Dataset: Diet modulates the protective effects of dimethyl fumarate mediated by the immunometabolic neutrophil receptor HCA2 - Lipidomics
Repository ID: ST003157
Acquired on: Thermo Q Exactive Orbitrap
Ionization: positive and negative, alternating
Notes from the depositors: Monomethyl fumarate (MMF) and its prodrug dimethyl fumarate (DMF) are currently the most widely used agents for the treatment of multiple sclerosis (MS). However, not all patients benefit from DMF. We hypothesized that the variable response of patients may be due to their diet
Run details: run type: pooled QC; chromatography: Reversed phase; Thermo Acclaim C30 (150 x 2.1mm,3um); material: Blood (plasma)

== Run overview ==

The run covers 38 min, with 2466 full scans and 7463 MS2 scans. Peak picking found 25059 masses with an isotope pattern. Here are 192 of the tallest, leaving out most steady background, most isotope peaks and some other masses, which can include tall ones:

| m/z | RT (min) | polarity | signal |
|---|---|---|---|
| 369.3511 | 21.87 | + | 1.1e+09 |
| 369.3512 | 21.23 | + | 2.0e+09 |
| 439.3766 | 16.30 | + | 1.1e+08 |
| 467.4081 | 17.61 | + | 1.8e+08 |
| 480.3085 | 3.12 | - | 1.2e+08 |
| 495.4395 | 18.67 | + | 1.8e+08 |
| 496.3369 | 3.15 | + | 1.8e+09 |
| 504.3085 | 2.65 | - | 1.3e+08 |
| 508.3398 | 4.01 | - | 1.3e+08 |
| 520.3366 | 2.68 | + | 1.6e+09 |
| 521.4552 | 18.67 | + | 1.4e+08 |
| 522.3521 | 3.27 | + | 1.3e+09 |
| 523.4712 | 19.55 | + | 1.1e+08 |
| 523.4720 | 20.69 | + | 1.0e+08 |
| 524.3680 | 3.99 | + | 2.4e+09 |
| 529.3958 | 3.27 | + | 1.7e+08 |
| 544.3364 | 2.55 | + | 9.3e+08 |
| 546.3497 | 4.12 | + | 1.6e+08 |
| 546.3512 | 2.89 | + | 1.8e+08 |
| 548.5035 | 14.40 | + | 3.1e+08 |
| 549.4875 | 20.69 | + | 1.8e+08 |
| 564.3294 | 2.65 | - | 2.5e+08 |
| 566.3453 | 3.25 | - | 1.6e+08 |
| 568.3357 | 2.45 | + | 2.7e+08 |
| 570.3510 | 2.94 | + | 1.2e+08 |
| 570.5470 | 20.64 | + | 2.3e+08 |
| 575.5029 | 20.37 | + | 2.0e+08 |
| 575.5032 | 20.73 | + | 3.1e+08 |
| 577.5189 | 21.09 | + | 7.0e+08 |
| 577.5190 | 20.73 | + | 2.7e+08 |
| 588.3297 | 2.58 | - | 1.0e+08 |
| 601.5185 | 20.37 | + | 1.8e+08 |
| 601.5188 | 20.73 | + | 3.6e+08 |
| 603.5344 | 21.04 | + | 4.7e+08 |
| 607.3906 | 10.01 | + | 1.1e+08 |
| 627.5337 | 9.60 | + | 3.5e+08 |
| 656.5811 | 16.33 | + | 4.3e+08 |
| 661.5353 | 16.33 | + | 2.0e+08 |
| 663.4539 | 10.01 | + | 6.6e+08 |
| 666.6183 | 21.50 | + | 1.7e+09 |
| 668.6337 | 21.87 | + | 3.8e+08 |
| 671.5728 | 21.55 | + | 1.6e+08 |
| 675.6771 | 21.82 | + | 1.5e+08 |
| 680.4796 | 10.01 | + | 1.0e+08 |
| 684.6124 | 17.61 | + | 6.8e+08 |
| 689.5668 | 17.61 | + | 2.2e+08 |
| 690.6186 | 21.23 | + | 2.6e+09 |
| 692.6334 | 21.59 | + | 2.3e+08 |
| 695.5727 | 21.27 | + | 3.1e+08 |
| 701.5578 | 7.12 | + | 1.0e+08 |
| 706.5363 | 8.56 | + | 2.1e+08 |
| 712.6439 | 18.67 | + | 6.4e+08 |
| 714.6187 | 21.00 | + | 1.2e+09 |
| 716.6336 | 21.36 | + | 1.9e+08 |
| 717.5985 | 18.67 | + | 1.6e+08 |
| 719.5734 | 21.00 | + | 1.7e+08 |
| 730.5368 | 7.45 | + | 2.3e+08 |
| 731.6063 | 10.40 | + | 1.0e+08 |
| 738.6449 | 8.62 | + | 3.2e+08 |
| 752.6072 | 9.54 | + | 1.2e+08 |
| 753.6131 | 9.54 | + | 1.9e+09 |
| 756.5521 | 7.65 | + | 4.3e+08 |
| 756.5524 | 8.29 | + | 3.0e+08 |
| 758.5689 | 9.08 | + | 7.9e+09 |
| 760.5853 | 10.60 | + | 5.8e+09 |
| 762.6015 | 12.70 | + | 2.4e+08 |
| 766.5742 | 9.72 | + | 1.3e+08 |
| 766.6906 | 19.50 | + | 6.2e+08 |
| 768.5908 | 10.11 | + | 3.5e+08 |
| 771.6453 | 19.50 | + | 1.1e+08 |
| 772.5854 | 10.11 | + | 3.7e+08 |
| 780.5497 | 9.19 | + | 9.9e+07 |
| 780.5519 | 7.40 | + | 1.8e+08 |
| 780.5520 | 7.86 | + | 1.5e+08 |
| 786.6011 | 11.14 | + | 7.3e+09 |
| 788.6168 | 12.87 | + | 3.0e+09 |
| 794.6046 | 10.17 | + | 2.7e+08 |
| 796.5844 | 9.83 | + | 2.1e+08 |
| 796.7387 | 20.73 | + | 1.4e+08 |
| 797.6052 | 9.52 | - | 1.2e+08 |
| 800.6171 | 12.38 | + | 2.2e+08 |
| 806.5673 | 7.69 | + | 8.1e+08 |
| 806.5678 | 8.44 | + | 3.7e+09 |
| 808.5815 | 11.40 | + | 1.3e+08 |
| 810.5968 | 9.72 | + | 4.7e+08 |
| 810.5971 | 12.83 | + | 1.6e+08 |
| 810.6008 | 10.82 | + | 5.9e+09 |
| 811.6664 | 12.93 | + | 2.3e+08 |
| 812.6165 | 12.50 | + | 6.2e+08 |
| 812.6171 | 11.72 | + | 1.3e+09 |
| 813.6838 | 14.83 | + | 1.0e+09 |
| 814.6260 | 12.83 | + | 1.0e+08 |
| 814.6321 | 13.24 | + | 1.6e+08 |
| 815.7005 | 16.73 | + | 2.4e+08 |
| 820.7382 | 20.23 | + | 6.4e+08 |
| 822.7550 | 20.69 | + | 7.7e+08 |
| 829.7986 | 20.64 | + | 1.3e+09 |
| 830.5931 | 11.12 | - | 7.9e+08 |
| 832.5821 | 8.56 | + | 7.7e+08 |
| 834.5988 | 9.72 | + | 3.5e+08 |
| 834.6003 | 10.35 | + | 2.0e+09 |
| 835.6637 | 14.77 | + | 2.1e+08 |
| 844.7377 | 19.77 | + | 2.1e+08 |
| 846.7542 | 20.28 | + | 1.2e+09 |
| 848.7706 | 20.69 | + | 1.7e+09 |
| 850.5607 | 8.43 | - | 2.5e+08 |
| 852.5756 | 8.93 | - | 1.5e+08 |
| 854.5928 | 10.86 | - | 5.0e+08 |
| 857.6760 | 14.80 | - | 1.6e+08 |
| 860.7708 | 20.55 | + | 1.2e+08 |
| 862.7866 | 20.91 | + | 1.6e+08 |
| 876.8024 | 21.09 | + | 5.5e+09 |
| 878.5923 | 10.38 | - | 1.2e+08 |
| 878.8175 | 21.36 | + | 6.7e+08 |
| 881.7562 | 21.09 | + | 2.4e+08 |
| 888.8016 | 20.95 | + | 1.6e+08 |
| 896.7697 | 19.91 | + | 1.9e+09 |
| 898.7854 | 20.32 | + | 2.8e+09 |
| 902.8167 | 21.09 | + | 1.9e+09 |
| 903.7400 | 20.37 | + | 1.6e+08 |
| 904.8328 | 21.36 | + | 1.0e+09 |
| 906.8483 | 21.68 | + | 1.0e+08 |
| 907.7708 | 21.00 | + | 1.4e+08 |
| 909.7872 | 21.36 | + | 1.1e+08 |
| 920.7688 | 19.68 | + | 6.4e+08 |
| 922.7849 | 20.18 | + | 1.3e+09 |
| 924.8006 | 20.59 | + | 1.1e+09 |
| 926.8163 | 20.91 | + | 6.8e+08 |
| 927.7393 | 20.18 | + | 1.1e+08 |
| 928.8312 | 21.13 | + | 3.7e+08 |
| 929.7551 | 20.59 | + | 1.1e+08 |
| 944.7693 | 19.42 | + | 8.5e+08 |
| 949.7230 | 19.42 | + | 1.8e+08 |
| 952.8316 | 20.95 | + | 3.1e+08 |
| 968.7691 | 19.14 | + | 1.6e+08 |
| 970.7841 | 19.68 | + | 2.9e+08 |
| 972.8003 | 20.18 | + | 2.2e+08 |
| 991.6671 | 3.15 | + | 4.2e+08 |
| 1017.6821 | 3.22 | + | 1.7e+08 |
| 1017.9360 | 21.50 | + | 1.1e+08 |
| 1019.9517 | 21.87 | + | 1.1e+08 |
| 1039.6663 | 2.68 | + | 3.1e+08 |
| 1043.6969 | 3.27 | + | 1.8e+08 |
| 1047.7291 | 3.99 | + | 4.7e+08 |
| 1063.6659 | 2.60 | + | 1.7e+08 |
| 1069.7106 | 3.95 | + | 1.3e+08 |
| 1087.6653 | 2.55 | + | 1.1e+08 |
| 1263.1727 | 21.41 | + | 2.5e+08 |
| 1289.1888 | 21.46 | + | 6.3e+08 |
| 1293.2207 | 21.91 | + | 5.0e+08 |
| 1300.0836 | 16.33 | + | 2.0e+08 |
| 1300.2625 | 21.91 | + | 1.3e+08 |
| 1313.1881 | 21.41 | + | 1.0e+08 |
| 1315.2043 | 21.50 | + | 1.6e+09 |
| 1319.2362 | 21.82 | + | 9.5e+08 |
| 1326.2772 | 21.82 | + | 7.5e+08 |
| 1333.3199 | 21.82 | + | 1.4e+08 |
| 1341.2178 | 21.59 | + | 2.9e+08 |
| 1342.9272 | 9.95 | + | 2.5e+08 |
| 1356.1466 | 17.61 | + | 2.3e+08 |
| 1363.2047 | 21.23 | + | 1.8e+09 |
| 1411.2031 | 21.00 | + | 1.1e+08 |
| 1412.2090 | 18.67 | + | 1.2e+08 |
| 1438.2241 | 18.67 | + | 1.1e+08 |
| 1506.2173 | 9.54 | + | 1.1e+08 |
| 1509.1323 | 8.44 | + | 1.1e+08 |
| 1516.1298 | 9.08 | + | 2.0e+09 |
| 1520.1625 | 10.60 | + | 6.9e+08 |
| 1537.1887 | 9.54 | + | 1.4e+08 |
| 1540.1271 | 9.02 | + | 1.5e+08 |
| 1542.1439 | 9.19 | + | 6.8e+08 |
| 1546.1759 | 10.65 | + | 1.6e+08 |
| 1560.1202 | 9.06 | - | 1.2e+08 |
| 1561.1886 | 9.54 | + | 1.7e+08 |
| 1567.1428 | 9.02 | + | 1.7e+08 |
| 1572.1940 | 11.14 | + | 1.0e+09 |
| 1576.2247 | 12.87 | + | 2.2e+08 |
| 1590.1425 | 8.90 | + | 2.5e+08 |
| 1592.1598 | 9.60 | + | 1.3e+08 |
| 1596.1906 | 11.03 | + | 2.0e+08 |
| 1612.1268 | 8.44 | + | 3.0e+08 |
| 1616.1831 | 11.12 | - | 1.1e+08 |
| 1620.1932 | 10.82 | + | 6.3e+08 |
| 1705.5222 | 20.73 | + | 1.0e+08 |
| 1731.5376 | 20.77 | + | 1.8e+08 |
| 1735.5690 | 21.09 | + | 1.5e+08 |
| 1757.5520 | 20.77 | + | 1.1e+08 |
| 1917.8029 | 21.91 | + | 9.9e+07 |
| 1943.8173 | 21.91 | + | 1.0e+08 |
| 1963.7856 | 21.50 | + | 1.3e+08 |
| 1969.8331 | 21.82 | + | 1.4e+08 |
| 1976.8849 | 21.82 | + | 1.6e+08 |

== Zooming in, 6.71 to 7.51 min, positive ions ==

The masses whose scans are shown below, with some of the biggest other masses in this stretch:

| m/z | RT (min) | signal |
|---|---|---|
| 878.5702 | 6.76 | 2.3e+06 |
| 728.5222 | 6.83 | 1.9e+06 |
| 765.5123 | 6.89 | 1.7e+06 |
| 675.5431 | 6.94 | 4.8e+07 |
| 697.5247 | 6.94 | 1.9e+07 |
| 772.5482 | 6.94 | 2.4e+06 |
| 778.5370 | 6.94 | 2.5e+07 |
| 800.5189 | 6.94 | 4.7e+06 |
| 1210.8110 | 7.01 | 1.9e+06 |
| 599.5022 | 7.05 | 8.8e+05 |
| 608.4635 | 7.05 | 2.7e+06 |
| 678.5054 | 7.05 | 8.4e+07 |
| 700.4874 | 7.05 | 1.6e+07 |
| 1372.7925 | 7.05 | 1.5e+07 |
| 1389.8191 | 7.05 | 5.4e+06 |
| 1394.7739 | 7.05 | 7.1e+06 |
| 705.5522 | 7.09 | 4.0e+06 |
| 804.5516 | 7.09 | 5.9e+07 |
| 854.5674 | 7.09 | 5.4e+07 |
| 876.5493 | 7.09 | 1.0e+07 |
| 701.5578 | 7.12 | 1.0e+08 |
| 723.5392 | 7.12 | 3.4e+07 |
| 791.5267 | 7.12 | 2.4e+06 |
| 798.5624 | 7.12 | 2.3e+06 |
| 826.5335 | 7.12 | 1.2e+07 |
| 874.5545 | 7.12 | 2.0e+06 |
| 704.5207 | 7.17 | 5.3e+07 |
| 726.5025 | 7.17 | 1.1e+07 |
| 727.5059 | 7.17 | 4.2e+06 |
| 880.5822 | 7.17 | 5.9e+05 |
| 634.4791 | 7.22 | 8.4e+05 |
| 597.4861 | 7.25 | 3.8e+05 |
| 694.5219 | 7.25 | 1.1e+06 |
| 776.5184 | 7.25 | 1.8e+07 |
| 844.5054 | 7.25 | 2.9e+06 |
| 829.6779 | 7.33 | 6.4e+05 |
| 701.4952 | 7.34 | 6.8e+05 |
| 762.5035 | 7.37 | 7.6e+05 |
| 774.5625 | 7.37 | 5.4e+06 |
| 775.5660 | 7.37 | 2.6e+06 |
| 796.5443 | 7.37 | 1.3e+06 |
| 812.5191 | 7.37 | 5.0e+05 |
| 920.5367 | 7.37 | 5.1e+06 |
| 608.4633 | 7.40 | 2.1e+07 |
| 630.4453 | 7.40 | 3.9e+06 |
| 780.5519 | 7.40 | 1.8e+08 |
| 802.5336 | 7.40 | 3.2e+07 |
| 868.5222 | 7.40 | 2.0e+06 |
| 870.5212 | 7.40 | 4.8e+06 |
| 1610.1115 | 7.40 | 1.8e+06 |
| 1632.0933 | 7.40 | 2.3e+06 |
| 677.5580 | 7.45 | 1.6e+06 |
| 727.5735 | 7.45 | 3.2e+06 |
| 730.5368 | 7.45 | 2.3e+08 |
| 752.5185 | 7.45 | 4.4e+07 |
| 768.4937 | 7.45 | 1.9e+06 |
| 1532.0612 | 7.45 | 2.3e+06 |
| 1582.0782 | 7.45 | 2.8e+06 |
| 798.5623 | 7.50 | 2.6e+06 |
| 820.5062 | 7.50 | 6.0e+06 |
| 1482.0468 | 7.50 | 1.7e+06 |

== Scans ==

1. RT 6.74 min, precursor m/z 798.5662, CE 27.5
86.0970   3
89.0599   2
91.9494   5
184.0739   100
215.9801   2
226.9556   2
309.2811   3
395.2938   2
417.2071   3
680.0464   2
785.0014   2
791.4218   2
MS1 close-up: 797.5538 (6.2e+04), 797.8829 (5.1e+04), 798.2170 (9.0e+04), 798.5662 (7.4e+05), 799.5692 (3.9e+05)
[M+H]+ of PC 36:4;O, C44H80NO9P.
Peak formulas, by exact mass:
184.0739: C5H15NO4P+

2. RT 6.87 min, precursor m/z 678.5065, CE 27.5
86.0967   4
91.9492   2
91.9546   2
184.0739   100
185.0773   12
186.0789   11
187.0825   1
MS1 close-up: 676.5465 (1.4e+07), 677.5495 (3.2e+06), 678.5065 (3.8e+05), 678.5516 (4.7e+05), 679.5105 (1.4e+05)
Ion C36H73NO8P+, likely [M+H]+ of C36H72NO8P; structure open.
Peak formulas, by exact mass:
184.0739: C5H15NO4P+

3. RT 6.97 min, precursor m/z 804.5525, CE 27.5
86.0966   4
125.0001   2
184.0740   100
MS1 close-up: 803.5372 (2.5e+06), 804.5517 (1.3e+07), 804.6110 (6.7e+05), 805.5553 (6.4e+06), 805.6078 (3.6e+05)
Ion C46H79NO8P+, likely [M+H]+ of C46H78NO8P; structure open. Likely class: Glycerophospholipids.
Peak formulas, by exact mass:
86.0966: C5H12N+
184.0740: C5H15NO4P+

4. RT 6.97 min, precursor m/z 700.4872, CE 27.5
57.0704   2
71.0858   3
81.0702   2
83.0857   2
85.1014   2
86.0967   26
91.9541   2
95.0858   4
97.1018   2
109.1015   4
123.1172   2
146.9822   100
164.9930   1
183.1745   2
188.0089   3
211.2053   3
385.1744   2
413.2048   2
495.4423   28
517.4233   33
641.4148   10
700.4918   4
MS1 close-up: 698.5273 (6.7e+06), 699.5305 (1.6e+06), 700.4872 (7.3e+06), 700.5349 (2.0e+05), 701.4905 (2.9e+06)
Appears at about the same time as scan 2, and together they fit one molecule, C36H72NO8P, as [M+H]+ there and [M+Na]+ here. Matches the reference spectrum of PC 28:0: C36H72NO8P, ion [M+Na]+.
Peak formulas, by exact mass:
57.0704: C4H9+
71.0858: C5H11+
81.0702: C6H9+
83.0857: C6H11+
85.1014: C6H13+
86.0967: C5H12N+
95.0858: C7H11+
97.1018: C7H13+
109.1015: C8H13+
123.1172: C9H15+
146.9822: C2H5NaO4P+
211.2053: C14H27O+
413.2048: C19H35NaO6P+
700.4918: precursor

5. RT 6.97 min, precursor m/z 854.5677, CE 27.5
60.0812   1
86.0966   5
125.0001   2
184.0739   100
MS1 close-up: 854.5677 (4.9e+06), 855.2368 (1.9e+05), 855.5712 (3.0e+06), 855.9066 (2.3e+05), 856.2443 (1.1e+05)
[M+H]+ of PC 42:10, C50H80NO8P.
Peak formulas, by exact mass:
86.0966: C5H12N+
184.0739: C5H15NO4P+

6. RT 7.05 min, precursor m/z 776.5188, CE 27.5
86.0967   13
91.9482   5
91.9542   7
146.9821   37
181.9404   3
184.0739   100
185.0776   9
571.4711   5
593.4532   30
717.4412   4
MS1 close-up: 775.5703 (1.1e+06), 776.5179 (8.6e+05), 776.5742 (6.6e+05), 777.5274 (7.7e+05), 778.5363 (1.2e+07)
Composition C42H76NNaO8P+; not identified further.
Peak formulas, by exact mass:
86.0967: C5H12N+
146.9821: C2H5NaO4P+

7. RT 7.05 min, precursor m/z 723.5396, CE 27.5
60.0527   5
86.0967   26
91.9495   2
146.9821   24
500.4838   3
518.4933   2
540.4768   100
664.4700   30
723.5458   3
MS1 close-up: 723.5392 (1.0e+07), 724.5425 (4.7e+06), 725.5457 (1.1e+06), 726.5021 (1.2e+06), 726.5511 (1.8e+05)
[M+Na]+ of SM 34:2;O2, C39H77N2O6P.
Peak formulas, by exact mass:
86.0967: C5H12N+
146.9821: C2H5NaO4P+
664.4700: C36H68NNaO6P+ (C3H9N lost)
723.5458: precursor

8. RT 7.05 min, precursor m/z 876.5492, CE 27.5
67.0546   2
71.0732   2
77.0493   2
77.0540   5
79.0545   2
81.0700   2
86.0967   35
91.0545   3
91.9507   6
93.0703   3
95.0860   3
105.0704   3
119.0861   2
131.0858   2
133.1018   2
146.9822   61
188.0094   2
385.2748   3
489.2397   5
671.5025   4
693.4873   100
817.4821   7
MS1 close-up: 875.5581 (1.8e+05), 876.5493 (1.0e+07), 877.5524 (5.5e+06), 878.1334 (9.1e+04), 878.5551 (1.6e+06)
Appears at about the same time as scan 5, and the two masses fit one molecule, C50H80NO8P, as [M+H]+ there and [M+Na]+ here. So this ion is probably C50H80NNaO8P+.
Peak formulas, by exact mass:
86.0967: C5H12N+
146.9822: C2H5NaO4P+
817.4821: C47H71NaO8P+ (C3H9N lost)

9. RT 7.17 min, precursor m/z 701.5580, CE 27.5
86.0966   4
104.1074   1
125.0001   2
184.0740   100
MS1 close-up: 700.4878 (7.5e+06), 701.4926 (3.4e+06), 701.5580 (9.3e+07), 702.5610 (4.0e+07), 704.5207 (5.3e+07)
Elutes with scan 7, and the two masses fit one molecule, C39H77N2O6P, as [M+Na]+ there and [M+H]+ here. So this ion is probably C39H78N2O6P+.
Peak formulas, by exact mass:
184.0740: C5H15NO4P+

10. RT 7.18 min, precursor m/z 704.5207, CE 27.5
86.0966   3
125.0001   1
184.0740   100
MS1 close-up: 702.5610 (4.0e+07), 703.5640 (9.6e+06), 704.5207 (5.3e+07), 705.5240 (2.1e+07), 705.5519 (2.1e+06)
[M+H]+ of PC 30:1, C38H74NO8P.
Peak formulas, by exact mass:
184.0740: C5H15NO4P+

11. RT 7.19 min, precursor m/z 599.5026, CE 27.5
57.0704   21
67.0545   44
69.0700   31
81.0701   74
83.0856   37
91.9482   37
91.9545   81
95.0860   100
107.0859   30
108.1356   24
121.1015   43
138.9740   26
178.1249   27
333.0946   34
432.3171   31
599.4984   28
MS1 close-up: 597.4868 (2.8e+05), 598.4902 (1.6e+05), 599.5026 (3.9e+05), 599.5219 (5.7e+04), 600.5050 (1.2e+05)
Best ion formula, uncertain: C39H67O4+.
Peak formulas, by exact mass:
57.0704: C4H9+
67.0545: C5H7+
69.0700: C5H9+
81.0701: C6H9+
83.0856: C6H11+
95.0860: C7H11+
107.0859: C8H11+
121.1015: C9H13+
599.4984: precursor

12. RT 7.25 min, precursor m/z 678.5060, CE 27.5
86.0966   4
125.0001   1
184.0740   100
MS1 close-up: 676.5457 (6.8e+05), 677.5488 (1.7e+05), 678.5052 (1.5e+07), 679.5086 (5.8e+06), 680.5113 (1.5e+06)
This mass peaks at the same time as that of scan 4, and the two masses fit one molecule, C36H72NO8P, as [M+Na]+ there and [M+H]+ here. So this ion is probably C36H73NO8P+.
Peak formulas, by exact mass:
184.0740: C5H15NO4P+

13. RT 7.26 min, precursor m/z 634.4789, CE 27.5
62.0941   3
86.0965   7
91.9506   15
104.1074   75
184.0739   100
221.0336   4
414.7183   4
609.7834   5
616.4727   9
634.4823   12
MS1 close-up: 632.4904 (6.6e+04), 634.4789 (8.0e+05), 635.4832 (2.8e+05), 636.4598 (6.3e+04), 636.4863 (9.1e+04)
Ion C34H69NO7P+, likely [M+H]+ of C34H68NO7P; structure open. Likely class: Glycerophospholipids.
Peak formulas, by exact mass:
86.0965: C5H12N+
104.1074: C5H14NO+
184.0739: C5H15NO4P+
616.4727: C34H67NO6P+ (H2O lost)
634.4823: precursor

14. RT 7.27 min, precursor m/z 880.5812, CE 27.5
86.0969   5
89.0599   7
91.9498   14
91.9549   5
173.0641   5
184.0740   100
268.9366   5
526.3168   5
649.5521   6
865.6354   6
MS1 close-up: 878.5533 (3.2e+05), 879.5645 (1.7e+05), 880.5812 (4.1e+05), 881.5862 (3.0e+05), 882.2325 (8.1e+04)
[M+H]+ of PC 44:11, C52H82NO8P (rule-based lipid annotation).
Peak formulas, by exact mass:
86.0969: C5H12N+
184.0740: C5H15NO4P+

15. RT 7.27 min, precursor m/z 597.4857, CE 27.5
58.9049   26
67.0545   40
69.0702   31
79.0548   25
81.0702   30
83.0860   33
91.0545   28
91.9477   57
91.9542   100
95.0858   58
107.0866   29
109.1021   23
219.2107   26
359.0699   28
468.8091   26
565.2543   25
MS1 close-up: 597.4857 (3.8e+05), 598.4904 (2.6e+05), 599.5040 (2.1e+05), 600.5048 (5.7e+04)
Small ions: 109.1021 C8H13+, 107.0866 C8H11+, 95.0858 C7H11+, 91.0545 C7H7+, 83.0860 C6H11+, 81.0702 C6H9+, 79.0548 C6H7+, 69.0702 C5H9+, 67.0545 C5H7+. Often a marker: 91.0545 (benzyl or tropylium); isomers are possible.

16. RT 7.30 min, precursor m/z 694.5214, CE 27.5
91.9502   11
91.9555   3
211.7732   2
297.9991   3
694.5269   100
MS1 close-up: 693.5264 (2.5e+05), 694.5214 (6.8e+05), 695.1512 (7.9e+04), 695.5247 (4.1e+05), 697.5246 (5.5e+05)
Likely inorganic or metal-containing ion.

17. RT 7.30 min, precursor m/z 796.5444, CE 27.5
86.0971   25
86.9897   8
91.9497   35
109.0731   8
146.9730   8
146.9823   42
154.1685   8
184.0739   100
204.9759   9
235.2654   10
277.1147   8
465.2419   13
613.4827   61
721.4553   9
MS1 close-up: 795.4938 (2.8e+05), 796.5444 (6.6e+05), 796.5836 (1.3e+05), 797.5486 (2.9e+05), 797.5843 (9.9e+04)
Best ion formula, uncertain: C42H80NNaO9P+. Another ion of the same compound would help confirm this.
Peak formulas, by exact mass:
86.0971: C5H12N+
146.9823: C2H5NaO4P+
465.2419: C23H39NaO6P+

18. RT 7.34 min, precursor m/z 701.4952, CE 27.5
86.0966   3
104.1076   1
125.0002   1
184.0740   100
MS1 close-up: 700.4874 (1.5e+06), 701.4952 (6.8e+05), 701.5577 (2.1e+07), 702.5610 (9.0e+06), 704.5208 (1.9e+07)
Best ion formula, uncertain: C36H72NNaO8P+. Likely class: Glycerophospholipids. What was isolated is the M+1 isotope of that ion. The spectrum may be mixed.

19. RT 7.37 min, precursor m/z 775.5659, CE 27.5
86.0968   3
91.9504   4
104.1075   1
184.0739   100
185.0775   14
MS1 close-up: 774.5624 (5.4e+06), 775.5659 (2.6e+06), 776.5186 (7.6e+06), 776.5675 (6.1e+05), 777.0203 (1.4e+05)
Probably PC 34:2;O, C42H80NO9P, as [M+H]+. What was isolated is the M+1 isotope of that ion.

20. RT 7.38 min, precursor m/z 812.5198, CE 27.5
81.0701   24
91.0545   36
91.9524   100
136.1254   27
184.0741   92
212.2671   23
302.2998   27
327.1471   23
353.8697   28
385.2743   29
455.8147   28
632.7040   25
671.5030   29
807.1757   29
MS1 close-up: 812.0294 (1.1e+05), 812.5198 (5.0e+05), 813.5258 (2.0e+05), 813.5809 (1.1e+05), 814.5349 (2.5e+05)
Appears at about the same time as scan 17, and the two masses fit one molecule, C42H80NO9P, as [M+Na]+ there and [M+K]+ here. So this ion is probably C42H80KNO9P+.
Peak formulas, by exact mass:
81.0701: C6H9+
91.0545: C7H7+

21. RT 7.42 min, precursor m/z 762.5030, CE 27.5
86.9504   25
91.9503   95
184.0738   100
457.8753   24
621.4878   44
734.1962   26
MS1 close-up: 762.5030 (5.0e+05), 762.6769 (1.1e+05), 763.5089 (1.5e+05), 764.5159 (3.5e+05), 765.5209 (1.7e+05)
Best ion formula, uncertain: C43H73NO8P+. Some main peaks are unassigned, so the spectrum may be mixed.

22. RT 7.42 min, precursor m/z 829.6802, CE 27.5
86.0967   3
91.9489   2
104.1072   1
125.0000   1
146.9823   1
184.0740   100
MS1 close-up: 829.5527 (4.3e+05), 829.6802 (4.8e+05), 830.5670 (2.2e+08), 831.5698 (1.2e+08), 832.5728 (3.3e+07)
Best ion formula, uncertain: C47H94N2O7P+.
Peak formulas, by exact mass:
184.0740: C5H15NO4P+

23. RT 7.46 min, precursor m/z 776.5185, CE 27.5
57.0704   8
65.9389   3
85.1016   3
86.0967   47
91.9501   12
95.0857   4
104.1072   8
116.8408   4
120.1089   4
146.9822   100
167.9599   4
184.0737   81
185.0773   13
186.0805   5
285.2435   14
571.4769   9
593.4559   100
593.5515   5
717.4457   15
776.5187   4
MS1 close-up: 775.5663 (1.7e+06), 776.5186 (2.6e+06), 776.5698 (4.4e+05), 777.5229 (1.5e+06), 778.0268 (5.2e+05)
A weak lead: PC 34:4, C42H76NO8P, [M+Na]+.
Peak formulas, by exact mass:
57.0704: C4H9+
86.0967: C5H12N+
95.0857: C7H11+
104.1072: C5H14NO+
146.9822: C2H5NaO4P+
285.2435: C17H33O3+
717.4457: C39H67NaO8P+ (C3H9N lost)
776.5187: precursor

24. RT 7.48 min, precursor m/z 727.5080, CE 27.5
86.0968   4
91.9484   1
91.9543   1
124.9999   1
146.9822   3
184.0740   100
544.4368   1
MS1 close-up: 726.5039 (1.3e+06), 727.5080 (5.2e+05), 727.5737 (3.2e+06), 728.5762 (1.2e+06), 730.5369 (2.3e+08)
Composition C38H74NNaO8P+; not identified further. What was isolated is the M+1 isotope of that ion. The spectrum may be mixed.

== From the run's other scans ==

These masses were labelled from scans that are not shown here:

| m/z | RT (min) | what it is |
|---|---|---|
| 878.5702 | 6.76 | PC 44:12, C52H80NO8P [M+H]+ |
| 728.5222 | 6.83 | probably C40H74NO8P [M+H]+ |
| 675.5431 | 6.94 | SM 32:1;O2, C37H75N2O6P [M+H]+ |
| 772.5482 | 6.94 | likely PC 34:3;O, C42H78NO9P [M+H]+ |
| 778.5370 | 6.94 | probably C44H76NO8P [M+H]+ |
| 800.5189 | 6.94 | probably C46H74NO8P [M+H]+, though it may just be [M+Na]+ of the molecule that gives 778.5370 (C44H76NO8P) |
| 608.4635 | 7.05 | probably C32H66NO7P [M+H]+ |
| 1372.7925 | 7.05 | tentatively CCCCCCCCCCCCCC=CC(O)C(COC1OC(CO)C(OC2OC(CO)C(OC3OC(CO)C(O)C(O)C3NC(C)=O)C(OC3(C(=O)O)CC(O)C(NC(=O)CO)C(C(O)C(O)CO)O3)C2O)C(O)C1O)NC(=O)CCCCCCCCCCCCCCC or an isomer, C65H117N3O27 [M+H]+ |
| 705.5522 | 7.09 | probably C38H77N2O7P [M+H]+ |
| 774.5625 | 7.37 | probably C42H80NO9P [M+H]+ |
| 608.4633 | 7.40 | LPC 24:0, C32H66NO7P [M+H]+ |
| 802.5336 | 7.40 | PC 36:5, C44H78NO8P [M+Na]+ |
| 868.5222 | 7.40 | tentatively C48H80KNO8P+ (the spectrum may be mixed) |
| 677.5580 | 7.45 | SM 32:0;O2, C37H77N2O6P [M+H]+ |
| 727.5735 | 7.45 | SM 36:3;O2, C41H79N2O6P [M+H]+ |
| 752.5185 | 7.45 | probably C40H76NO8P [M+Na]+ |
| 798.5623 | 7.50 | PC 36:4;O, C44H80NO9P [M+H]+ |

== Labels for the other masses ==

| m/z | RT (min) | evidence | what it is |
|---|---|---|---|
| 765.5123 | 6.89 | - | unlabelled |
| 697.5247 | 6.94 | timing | probably [M+Na]+ of the molecule that gives 675.5431 (SM 32:1;O2) |
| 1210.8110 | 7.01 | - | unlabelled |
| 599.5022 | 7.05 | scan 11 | tentatively C39H67O4+ |
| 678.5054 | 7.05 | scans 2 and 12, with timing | probably [M+H]+ of the molecule that gives 700.4874 (putatively PC 28:0) |
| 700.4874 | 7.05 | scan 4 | putatively PC 28:0, C36H72NO8P [M+Na]+ |
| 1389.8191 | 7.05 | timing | probably [M+NH4]+ of the molecule that gives 1372.7925 (C65H117N3O27) |
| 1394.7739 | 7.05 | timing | probably [M+Na]+ of the molecule that gives 1372.7925 (C65H117N3O27) |
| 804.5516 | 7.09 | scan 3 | probably C46H78NO8P [M+H]+ |
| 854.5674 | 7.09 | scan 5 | PC 42:10, C50H80NO8P [M+H]+ |
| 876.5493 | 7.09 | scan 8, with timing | probably [M+Na]+ of the molecule that gives 854.5674 (PC 42:10) |
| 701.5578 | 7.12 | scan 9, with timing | probably [M+H]+ of the molecule that gives 723.5392 (SM 34:2;O2) |
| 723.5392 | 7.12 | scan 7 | SM 34:2;O2, C39H77N2O6P [M+Na]+ |
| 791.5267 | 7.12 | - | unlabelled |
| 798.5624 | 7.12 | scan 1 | PC 36:4;O, C44H80NO9P [M+H]+ |
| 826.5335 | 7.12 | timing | probably [M+Na]+ of the molecule that gives 804.5516 (C46H78NO8P) |
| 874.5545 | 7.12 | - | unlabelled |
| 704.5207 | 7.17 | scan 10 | PC 30:1, C38H74NO8P [M+H]+ |
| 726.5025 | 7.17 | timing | probably [M+Na]+ of the molecule that gives 704.5207 (PC 30:1) |
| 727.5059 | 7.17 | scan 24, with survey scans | probably an isotope peak of 726.5025 |
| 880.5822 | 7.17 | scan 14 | PC 44:11, C52H82NO8P [M+H]+ |
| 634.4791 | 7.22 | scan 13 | probably C34H68NO7P [M+H]+ |
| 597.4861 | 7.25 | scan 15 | unlabelled |
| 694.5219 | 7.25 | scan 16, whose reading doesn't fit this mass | unlabelled |
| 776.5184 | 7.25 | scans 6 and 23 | tentatively PC 34:4, C42H76NO8P [M+Na]+ |
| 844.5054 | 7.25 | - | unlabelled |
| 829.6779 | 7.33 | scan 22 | tentatively C47H94N2O7P+ |
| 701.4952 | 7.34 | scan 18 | perhaps an isotope peak of C36H72NNaO8P+ |
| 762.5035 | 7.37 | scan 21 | tentatively C43H73NO8P+ (the spectrum may be mixed) |
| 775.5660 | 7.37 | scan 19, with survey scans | probably an isotope peak of 774.5625 |
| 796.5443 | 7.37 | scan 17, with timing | probably [M+Na]+ of the molecule that gives 774.5625 (C42H80NO9P) |
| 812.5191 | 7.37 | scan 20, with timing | probably [M+K]+ of the molecule that gives 774.5625 (C42H80NO9P) |
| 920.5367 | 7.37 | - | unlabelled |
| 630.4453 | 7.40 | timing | probably [M+Na]+ of the molecule that gives 608.4633 (LPC 24:0) |
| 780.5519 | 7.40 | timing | probably [M+H]+ of the molecule that gives 802.5336 (PC 36:5) |
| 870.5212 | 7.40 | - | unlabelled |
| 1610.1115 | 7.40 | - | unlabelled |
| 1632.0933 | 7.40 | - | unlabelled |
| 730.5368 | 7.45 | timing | probably [M+H]+ of the molecule that gives 752.5185 (C40H76NO8P) |
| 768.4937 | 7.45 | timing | probably [M+K]+ of the molecule that gives 752.5185 (C40H76NO8P) |
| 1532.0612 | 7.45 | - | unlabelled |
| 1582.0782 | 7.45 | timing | probably [2M+Na]+ of the molecule that gives 802.5336 (PC 36:5) |
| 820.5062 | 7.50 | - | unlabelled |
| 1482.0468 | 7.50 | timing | probably [2M+Na]+ of the molecule that gives 752.5185 (C40H76NO8P) |

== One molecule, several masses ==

- At 6.94 min, 2 masses probably come from one molecule, SM 32:1;O2 (C37H75N2O6P): 675.5431 [M+H]+ and 697.5247 [M+Na]+.
- At 7.05 min, 2 masses probably come from one molecule, putatively PC 28:0 (C36H72NO8P): 700.4874 [M+Na]+ and 678.5054 [M+H]+.
- At 7.05 min, 3 masses probably come from one molecule, tentatively CCCCCCCCCCCCCC=CC(O)C(COC1OC(CO)C(OC2OC(CO)C(OC3OC(CO)C(O)C(O)C3NC(C)=O)C(OC3(C(=O)O)CC(O)C(NC(=O)CO)C(C(O)C(O)CO)O3)C2O)C(O)C1O)NC(=O)CCCCCCCCCCCCCCC or an isomer (C65H117N3O27): 1372.7925 [M+H]+, 1394.7739 [M+Na]+ and 1389.8191 [M+NH4]+.
- At 7.09 min, 2 masses probably come from one molecule, PC 42:10 (C50H80NO8P): 854.5674 [M+H]+ and 876.5493 [M+Na]+.
- At 7.09 min, 2 masses probably come from one molecule, C46H78NO8P: 804.5516 [M+H]+ and 826.5335 [M+Na]+.
- At 7.12 min, 2 masses probably come from one molecule, SM 34:2;O2 (C39H77N2O6P): 723.5392 [M+Na]+ and 701.5578 [M+H]+.
- At 7.17 min, 2 masses probably come from one molecule, PC 30:1 (C38H74NO8P): 704.5207 [M+H]+ and 726.5025 [M+Na]+.
- At 7.37 min, 3 masses probably come from one molecule, C42H80NO9P: 774.5625 [M+H]+, 796.5443 [M+Na]+ and 812.5191 [M+K]+.
- At 7.40 min, 3 masses probably come from one molecule, PC 36:5 (C44H78NO8P): 802.5336 [M+Na]+, 780.5519 [M+H]+ and 1582.0782 [2M+Na]+.
- At 7.40 min, 2 masses probably come from one molecule, LPC 24:0 (C32H66NO7P): 608.4633 [M+H]+ and 630.4453 [M+Na]+.
- At 7.45 min, 4 masses probably come from one molecule, C40H76NO8P: 752.5185 [M+Na]+, 730.5368 [M+H]+, 768.4937 [M+K]+ and 1482.0468 [2M+Na]+.